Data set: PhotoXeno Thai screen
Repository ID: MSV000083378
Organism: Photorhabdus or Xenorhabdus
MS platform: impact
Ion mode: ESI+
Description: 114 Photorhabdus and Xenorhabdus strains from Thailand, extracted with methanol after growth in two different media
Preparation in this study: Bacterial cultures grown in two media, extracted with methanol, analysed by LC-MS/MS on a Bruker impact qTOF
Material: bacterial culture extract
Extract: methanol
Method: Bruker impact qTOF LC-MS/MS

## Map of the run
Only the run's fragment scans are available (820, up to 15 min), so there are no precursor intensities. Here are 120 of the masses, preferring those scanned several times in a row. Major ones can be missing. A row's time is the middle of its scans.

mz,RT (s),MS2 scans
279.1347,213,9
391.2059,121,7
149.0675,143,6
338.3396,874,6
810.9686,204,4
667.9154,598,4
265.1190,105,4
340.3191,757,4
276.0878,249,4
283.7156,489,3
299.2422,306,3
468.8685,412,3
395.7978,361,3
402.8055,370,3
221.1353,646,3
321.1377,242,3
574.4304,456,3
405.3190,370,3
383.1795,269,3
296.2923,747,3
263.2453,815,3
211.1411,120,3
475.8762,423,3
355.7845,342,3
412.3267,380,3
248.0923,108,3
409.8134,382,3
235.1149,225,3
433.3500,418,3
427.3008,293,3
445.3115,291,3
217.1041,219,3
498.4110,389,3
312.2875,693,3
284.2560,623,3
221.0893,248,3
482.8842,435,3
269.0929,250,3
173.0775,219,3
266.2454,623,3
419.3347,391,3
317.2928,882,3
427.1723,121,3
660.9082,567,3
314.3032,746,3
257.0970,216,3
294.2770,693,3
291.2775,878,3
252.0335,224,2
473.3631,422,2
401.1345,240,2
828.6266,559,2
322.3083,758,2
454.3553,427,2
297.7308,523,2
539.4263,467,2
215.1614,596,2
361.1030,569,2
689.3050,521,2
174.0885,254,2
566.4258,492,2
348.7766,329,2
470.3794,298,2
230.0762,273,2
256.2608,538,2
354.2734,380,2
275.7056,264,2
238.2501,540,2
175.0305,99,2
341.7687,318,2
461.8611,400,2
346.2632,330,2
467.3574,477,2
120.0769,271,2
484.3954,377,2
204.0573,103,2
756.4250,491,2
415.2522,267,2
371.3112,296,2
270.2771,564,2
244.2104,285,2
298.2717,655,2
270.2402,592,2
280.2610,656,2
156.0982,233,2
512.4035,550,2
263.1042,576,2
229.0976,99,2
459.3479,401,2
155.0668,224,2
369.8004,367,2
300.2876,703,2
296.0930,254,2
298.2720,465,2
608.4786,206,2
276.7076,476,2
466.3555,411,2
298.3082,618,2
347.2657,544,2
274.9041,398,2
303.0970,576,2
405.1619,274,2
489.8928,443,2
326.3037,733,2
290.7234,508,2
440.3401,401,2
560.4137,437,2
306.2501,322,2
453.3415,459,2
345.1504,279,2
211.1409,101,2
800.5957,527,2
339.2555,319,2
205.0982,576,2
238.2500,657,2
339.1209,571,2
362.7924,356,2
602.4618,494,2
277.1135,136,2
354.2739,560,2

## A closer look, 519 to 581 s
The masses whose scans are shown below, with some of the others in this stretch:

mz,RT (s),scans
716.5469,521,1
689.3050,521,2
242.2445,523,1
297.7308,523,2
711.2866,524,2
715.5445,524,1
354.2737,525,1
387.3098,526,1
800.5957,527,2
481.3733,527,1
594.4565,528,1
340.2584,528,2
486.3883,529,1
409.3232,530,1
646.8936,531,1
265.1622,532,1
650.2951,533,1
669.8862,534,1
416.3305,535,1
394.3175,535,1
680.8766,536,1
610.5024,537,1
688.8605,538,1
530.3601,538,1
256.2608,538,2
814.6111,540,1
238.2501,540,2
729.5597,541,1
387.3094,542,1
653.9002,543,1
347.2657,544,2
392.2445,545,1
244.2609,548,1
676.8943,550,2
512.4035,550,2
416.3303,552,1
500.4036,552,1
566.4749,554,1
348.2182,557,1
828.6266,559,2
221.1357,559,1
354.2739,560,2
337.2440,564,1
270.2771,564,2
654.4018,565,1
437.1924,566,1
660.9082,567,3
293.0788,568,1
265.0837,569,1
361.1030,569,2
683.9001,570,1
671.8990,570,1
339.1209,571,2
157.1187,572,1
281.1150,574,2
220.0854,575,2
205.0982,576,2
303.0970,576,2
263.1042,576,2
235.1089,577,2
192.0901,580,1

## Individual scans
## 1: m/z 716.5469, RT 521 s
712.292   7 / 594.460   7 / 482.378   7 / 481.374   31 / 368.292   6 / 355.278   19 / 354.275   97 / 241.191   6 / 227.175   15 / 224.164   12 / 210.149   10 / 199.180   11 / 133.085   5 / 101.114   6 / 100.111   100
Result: Likely formula C40H70N6O5 ([M+H]+, ion C40H71N6O5+). The selected precursor is its M+1 isotope peak. (p = 0.74)

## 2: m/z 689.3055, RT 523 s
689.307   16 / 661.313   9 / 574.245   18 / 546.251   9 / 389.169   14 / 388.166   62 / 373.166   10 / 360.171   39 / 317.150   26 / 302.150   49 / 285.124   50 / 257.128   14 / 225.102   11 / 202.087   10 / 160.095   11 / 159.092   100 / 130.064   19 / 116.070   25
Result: Level 2: xeneprotide A | C39H40N6O6 | [M+H]+ | CC1OC(=O)C2CCCN2C(=O)C(Cc2c[nH]c3ccccc23)NC(=O)C(Cc2c[nH]c3ccccc23)NC(=O)C1NC(=O)Cc1ccccc1. (Organic acids and derivatives / Peptidomimetics).
Peak formulas, by exact mass:
- 116.070 C5H10NO2+
- 130.064 C9H8N+ indolylmethyl (quinolinium)
- 159.092 C10H11N2+ tryptophan immonium
- 202.087 C12H12NO2+
- 225.102 C14H13N2O+
- 574.245 C34H32N5O4+
- 661.313 C38H41N6O5+ loss of CO
- 689.307 C39H41N6O6+ precursor

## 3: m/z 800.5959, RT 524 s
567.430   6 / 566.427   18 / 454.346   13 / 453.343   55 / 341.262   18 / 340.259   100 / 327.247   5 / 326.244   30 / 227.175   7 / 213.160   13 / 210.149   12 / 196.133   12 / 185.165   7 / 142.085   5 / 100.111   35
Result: Likely formula C44H77N7O6 ([M+H]+, ion C44H78N7O6+). (p = 0.76).
Ranked candidates for C44H77N7O6 [M+H]+:
- Rhabdopeptide 5, CNC(CC(C)C)C(=O)N(C)C(C(=O)NC(C(=O)N(C)C(C(=O)N(C)C(C(=O)N(C)C(C(=O)NCCc1ccccc1)C(C)C)C(C)C)C(C)C)C(C)C)C(C)C 15%
- CNC(CC(C)C)C(=O)NC(C(=O)N(C)C(C(=O)N(C)C(C(=O)N(C)C(C(=O)N(C)C(C(=O)NCCc1ccccc1)C(C)C)C(C)C)C(C)C)C(C)C)C(C)C 5%
- CC(C)C(NC(=O)C(C(C)C)N(C)C)C(=O)N(C)C(C(=O)N(C)C(C(=O)N(C)C(C(=O)N(C)C(C(=O)NCCc1ccccc1)C(C)C)C(C)C)C(C)C)C(C)C (in silico) 5%
- something else 75%
Peak formulas, by exact mass:
- 100.111 C6H14N+
- 142.085 C7H12NO2+
- 185.165 C10H21N2O+
- 196.133 C11H18NO2+
- 210.149 C12H20NO2+
- 213.160 C11H21N2O2+
- 227.175 C12H23N2O2+

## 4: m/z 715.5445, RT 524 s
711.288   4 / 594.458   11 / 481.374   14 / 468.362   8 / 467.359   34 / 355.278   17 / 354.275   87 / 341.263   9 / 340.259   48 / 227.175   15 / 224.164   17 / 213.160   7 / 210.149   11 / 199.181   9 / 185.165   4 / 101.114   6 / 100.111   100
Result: Likely formula C40H70N6O5 ([M+H]+, ion C40H71N6O5+). (p = 0.91). Class: Carboxylic acids and derivatives.
Peak formulas, by exact mass:
- 100.111 C6H14N+
- 185.165 C10H21N2O+
- 199.181 C11H23N2O+
- 210.149 C12H20NO2+
- 213.160 C11H21N2O2+
- 224.164 C13H22NO2+
- 227.175 C12H23N2O2+

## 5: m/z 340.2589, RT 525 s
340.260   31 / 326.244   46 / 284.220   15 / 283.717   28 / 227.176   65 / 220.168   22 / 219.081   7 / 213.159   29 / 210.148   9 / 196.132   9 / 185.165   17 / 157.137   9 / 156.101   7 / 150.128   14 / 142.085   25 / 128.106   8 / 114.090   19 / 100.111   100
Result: Fragments with one fitting formula: 150.128 C10H16N+, 100.111 C6H14N+. Formula candidates: C18H34N3O3+, score 0.14. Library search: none.

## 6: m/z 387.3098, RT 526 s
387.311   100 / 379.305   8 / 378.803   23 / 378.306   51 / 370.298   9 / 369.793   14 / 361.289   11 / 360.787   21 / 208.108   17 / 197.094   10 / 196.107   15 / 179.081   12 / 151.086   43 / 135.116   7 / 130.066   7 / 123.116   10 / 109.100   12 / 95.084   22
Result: Formula: undetermined. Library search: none.

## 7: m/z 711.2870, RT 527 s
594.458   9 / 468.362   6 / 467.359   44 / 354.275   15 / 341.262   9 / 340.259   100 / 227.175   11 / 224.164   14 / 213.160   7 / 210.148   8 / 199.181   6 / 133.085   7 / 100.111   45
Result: Appears at about the same time as scan 2, and the two masses fit one molecule, C39H40N6O6, as [M+H]+ there and [M+Na]+ here. So this ion is probably C39H40N6NaO6+.

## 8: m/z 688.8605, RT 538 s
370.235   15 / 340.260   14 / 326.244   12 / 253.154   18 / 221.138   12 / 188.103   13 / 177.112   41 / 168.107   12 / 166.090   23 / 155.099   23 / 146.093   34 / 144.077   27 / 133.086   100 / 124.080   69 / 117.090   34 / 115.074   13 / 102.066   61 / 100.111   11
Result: Fragments with one fitting formula: 100.111 C6H14N+. Formula: undetermined. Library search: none.

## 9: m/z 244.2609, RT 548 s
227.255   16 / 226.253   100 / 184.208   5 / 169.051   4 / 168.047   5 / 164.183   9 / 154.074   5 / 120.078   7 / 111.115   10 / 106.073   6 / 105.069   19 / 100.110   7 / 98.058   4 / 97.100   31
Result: Likely formula C15H33NO ([M+H]+, ion C15H34NO+). (p = 0.91).
Peak formulas, by exact mass:
- 97.100 C7H13+
- 100.110 C6H14N+
- 111.115 C8H15+
- 226.253 C15H32N+ loss of H2O

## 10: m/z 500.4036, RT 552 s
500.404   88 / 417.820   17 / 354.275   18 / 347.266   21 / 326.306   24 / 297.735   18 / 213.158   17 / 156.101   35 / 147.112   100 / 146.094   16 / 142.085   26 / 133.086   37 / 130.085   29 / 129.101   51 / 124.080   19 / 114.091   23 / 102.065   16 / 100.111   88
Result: Likely formula C27H53N3O5 ([M+H]+, ion C27H54N3O5+). (p = 0.93). Class: Polypeptides. This scan alone may not settle the call.
Peak formulas, by exact mass:
- 100.111 C6H14N+
- 102.065 C3H8N3O+
- 114.091 C6H12NO+
- 129.101 C6H13N2O+
- 130.085 C6H12NO2+
- 142.085 C7H12NO2+
- 146.094 C10H12N+
- 147.112 C6H15N2O2+
- 156.101 C8H14NO2+
- 213.158 C11H21N2O2+
- 326.306 C20H40NO2+
- 500.404 C27H54N3O5+ precursor

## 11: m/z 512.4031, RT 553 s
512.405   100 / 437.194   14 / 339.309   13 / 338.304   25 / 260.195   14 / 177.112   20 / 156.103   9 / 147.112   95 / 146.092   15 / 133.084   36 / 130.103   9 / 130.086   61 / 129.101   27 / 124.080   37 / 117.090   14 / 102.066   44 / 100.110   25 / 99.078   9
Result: Likely formula C28H53N3O5 ([M+H]+, ion C28H54N3O5+). This scan alone may not settle the call. (p = 0.75).
Peak formulas, by exact mass:
- 100.110 C6H14N+
- 102.066 C3H8N3O+
- 117.090 C6H13O2+
- 129.101 C6H13N2O+
- 130.086 C6H12NO2+
- 146.092 C5H12N3O2+
- 147.112 C6H15N2O2+
- 156.103 C8H14NO2+
- 260.195 C12H26N3O3+
- 338.304 C21H40NO2+
- 512.405 C28H54N3O5+ precursor

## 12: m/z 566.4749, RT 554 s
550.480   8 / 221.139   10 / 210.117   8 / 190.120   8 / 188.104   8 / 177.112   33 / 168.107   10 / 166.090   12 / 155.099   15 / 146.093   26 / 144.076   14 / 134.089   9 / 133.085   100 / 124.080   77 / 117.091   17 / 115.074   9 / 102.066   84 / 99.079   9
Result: Tentative composition C34H64NO5+. This scan alone may not settle the call. (p = 0.70).
Peak formulas, by exact mass:
- 99.079 C6H11O+
- 115.074 C6H11O2+
- 117.091 C6H13O2+
- 190.120 C12H16NO+

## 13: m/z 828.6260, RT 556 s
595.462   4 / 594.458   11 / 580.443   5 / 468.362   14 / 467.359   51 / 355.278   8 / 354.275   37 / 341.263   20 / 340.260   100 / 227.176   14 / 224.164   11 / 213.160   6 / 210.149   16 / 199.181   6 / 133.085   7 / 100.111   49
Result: Tentative composition C46H82N7O6+. (p = 0.51).
Peak formulas, by exact mass:
- 100.111 C6H14N+
- 199.181 C11H23N2O+
- 210.149 C12H20NO2+
- 213.160 C11H21N2O2+
- 224.164 C13H22NO2+

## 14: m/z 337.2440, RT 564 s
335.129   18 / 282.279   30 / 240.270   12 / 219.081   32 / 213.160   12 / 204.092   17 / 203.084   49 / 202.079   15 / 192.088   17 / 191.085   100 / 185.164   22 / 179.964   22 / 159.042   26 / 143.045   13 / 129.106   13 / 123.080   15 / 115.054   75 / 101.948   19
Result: Tentative composition C17H34N2NaO3+. This ion alone may not settle the call. Much of the strong signal is not assigned to this ion.

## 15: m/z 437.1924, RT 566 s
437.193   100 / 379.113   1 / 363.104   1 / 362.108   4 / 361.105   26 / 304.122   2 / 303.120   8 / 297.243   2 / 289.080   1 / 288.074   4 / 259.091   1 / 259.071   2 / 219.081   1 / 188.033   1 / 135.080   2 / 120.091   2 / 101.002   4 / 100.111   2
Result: Ion formula C24H30NaO6+; adduct and structure open. This scan alone may not settle the call.

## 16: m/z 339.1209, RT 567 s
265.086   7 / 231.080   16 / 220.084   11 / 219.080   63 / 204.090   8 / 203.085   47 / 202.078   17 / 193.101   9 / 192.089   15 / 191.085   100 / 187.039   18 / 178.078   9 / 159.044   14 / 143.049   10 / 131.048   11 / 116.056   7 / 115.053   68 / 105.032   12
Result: Likely formula C20H18O5 ([M+H]+, ion C20H19O5+). (p = 0.93).
Peak formulas, by exact mass:
- 105.032 C7H5O+
- 115.053 C9H7+
- 131.048 C9H7O+
- 143.049 C10H7O+
- 159.044 C10H7O2+
- 187.039 C11H7O3+
- 191.085 C15H11+
- 193.101 C15H13+
- 203.085 C16H11+
- 219.080 C16H11O+
- 231.080 C17H11O+
- 265.086 C17H13O3+ loss of C3H6O2

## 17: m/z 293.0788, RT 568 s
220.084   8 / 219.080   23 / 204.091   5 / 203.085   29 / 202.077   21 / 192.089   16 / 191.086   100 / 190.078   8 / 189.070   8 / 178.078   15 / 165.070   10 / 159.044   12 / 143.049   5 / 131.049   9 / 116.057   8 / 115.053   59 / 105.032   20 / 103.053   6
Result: Likely formula C18H12O4 ([M+H]+, ion C18H13O4+). (p = 0.94).
Ranked candidates for C18H12O4 [M+H]+:
- O=C1OC(=O)C2C1C1OC2(c2ccccc2)c2ccccc21 17%
- Ralfuranone I, O=C(O)C1=C(c2ccccc2)C(=Cc2ccccc2)C(=O)O1 14%
- 3,6-diphenylcyclohexane-1,2,4,5-tetrone, O=C1C(=O)C(c2ccccc2)C(=O)C(=O)C1c1ccccc1 4%
- something else 65%
Peak formulas, by exact mass:
- 103.053 C8H7+
- 105.032 C7H5O+
- 115.053 C9H7+
- 131.049 C9H7O+
- 143.049 C10H7O+
- 159.044 C10H7O2+
- 165.070 C13H9+
- 189.070 C15H9+
- 191.086 C15H11+
- 203.085 C16H11+ loss of C2H2O4
- 219.080 C16H11O+ loss of C2H2O3

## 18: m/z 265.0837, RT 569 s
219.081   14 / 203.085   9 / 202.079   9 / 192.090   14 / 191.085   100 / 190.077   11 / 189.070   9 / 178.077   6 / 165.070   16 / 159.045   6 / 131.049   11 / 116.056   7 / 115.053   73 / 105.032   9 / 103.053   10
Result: Ion formula C17H13O3+; adduct and structure open. (p = 1.00).
Peak formulas, by exact mass:
- 103.053 C8H7+
- 105.032 C7H5O+
- 115.053 C9H7+
- 131.049 C9H7O+
- 165.070 C13H9+
- 189.070 C15H9+ loss of C2H4O3
- 191.085 C15H11+ loss of C2H2O3
- 203.085 C16H11+ loss of CH2O3
- 219.081 C16H11O+ loss of CH2O2

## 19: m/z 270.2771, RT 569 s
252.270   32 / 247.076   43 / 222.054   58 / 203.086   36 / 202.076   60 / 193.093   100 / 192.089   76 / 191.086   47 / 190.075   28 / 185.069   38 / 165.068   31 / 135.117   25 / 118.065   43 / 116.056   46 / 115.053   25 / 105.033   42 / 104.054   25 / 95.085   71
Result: Tentative composition C17H36NO+. This scan alone may not settle the call. Much of the strong signal is not assigned to this ion.

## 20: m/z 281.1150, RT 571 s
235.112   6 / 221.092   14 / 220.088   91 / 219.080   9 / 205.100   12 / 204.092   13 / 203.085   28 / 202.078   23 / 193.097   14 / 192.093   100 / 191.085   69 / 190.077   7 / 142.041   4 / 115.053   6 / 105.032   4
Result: [M+H]+ of xenofuranone (C18H16O3); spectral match. C1(=O)OC(Cc2ccccc2)C(c2ccccc2)=C1OC.
Peak formulas, by exact mass:
- 105.032 C7H5O+
- 115.053 C9H7+
- 191.085 C15H11+ loss of C3H6O3
- 203.085 C16H11+ loss of C2H6O3
- 205.100 C16H13+ loss of C2H4O3
- 219.080 C16H11O+ loss of C2H6O2
- 235.112 C17H15O+ loss of CH2O2

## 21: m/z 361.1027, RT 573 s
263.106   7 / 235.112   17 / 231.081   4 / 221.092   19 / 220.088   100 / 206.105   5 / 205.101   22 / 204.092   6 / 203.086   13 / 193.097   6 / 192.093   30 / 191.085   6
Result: Appears at about the same time as scan 16, and the two masses fit one molecule, C20H18O5, as [M+H]+ there and [M+Na]+ here. That would make the ion C20H18NaO5+.
Peak formulas, by exact mass:
- 191.085 C15H11+
- 205.101 C16H13+
- 231.081 C17H11O+
- 235.112 C17H15O+
- 263.106 C18H15O2+ loss of C2H3NaO3

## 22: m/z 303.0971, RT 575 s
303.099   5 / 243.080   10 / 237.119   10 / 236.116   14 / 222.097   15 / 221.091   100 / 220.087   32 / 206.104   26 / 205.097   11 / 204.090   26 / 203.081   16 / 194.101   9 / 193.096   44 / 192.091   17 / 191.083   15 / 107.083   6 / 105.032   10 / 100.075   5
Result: Comes out with scan 20, and together they fit one molecule, C18H16O3, as [M+H]+ there and [M+Na]+ here. So this ion is probably C18H16NaO3+.
Peak formulas, by exact mass:
- 221.091 C14H14NaO+ loss of C4H2O2
- 243.080 C18H11O+
- 303.099 C18H16NaO3+ precursor

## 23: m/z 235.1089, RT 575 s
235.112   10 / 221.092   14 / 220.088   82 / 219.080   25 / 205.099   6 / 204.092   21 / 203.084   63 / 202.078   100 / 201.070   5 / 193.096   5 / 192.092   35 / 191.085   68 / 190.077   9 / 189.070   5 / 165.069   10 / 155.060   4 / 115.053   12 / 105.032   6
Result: Ion formula C17H15O+; adduct and structure open. (p = 1.00).
Peak formulas, by exact mass:
- 105.032 C7H5O+
- 115.053 C9H7+
- 165.069 C13H9+ loss of C4H6O
- 189.070 C15H9+ loss of C2H6O
- 191.085 C15H11+ loss of C2H4O
- 201.070 C16H9+
- 203.084 C16H11+ loss of CH4O
- 205.099 C16H13+ loss of CH2O
- 219.080 C16H11O+ loss of CH4
- 235.112 C17H15O+ precursor

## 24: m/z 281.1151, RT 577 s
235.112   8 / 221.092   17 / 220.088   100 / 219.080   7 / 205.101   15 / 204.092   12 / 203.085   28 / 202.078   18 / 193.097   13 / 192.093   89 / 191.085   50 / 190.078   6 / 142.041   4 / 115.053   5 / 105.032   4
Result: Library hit: xenofuranone; C18H16O3; [M+H]+; COC1=C(c2ccccc2)C(Cc2ccccc2)OC1=O. A positional isomer or stereoisomer could give the same spectrum.
Peak formulas, by exact mass:
- 105.032 C7H5O+
- 115.053 C9H7+
- 191.085 C15H11+ loss of C3H6O3
- 203.085 C16H11+ loss of C2H6O3
- 205.101 C16H13+ loss of C2H4O3
- 219.080 C16H11O+ loss of C2H6O2
- 235.112 C17H15O+ loss of CH2O2

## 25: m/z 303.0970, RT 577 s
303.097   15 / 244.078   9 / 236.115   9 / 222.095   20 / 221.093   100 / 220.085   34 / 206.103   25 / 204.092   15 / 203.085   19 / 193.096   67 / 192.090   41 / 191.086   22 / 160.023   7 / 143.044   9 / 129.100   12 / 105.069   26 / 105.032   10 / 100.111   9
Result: Comes out with scan 20, and the two masses fit one molecule, C18H16O3, as [M+H]+ there and [M+Na]+ here. That would make the ion C18H16NaO3+.
Peak formulas, by exact mass:
- 105.069 C8H9+
- 191.086 C15H11+
- 203.085 C16H11+
- 303.097 C18H16NaO3+ precursor

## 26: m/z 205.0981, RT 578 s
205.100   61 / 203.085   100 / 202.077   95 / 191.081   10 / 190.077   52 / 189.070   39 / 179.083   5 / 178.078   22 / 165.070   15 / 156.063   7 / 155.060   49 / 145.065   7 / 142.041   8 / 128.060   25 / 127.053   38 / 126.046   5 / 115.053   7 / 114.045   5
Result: Tentative composition C16H13+.

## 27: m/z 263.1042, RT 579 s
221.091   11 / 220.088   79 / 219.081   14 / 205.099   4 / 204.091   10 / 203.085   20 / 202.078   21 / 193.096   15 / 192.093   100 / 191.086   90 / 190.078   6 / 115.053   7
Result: Elutes with scan 20, and the two masses fit one molecule, C18H16O3, as [M+H]+ there and [M+H-H2O]+ here. That would make the ion C18H15O2+.
Peak formulas, by exact mass:
- 115.053 C9H7+
- 191.086 C15H11+ loss of C3H4O2
- 203.085 C16H11+ loss of C2H4O2
- 205.099 C16H13+ loss of C2H2O2
- 219.081 C16H11O+ loss of C2H4O

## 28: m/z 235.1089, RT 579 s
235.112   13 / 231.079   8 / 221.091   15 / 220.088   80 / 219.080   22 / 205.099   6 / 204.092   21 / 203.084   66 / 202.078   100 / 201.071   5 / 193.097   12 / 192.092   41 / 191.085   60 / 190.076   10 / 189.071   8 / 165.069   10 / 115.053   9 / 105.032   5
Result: Ion formula C17H15O+; adduct and structure open. (p = 1.00).
Peak formulas, by exact mass:
- 105.032 C7H5O+
- 115.053 C9H7+
- 165.069 C13H9+ loss of C4H6O
- 189.071 C15H9+ loss of C2H6O
- 191.085 C15H11+ loss of C2H4O
- 201.071 C16H9+
- 203.084 C16H11+ loss of CH4O
- 205.099 C16H13+ loss of CH2O
- 219.080 C16H11O+ loss of CH4
- 235.112 C17H15O+ precursor

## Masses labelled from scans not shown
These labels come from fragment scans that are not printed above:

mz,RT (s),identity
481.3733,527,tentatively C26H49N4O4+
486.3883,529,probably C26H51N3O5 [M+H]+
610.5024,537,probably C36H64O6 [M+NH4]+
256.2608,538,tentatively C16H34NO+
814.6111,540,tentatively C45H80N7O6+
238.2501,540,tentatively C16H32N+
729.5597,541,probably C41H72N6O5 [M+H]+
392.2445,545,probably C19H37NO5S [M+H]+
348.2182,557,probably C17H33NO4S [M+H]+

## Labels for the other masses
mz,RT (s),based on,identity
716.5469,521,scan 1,perhaps an isotope peak of C40H71N6O5+
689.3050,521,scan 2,"putatively xeneprotide A, C39H40N6O6 [M+H]+"
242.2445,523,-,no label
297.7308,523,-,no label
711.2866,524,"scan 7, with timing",probably [M+Na]+ of the molecule that gives 689.3050 (putatively xeneprotide A)
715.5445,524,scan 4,probably C40H70N6O5 [M+H]+
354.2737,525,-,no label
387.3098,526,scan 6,no label
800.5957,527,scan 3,probably C44H77N7O6 [M+H]+
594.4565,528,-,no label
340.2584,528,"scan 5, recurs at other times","no label (perhaps background, or a peak's tail)"
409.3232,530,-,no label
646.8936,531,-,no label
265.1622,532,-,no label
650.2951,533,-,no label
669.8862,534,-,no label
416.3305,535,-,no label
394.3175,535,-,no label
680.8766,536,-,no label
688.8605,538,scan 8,no label
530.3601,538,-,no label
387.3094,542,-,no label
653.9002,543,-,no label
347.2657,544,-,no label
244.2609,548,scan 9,probably C15H33NO [M+H]+
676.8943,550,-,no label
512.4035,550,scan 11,probably C28H53N3O5 [M+H]+
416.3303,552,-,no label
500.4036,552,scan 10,probably C27H53N3O5 [M+H]+
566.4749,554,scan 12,tentatively C34H64NO5+
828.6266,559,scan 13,tentatively C46H82N7O6+
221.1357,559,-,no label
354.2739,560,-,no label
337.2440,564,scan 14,tentatively C17H34N2NaO3+ (the spectrum may be mixed)
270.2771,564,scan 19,tentatively C17H36NO+ (the spectrum may be mixed)
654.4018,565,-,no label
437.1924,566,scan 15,probably C24H30NaO6+
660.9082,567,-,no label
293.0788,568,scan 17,probably C18H12O4 [M+H]+
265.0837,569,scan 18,C17H13O3+
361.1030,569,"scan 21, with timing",probably [M+Na]+ of the molecule that gives 339.1209 (C20H18O5)
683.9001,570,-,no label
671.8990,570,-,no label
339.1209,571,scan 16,probably C20H18O5 [M+H]+
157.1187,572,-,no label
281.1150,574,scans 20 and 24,"putatively xenofuranone, C18H16O3 [M+H]+"
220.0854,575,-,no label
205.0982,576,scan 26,tentatively C16H13+
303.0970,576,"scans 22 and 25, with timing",probably [M+Na]+ of the molecule that gives 281.1150 (putatively xenofuranone)
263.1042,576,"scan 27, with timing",probably [M+H-H2O]+ of the molecule that gives 281.1150 (putatively xenofuranone)
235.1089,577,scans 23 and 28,C17H15O+
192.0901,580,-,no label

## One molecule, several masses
- At 521 s, 2 masses probably come from one molecule, putatively xeneprotide A (C39H40N6O6): 689.3050 [M+H]+ and 711.2866 [M+Na]+.
- At 571 s, 2 masses probably come from one molecule, C20H18O5: 339.1209 [M+H]+ and 361.1030 [M+Na]+.
- At 574 s, 3 masses probably come from one molecule, putatively xenofuranone (C18H16O3): 281.1150 [M+H]+, 303.0970 [M+Na]+ and 263.1042 [M+H-H2O]+.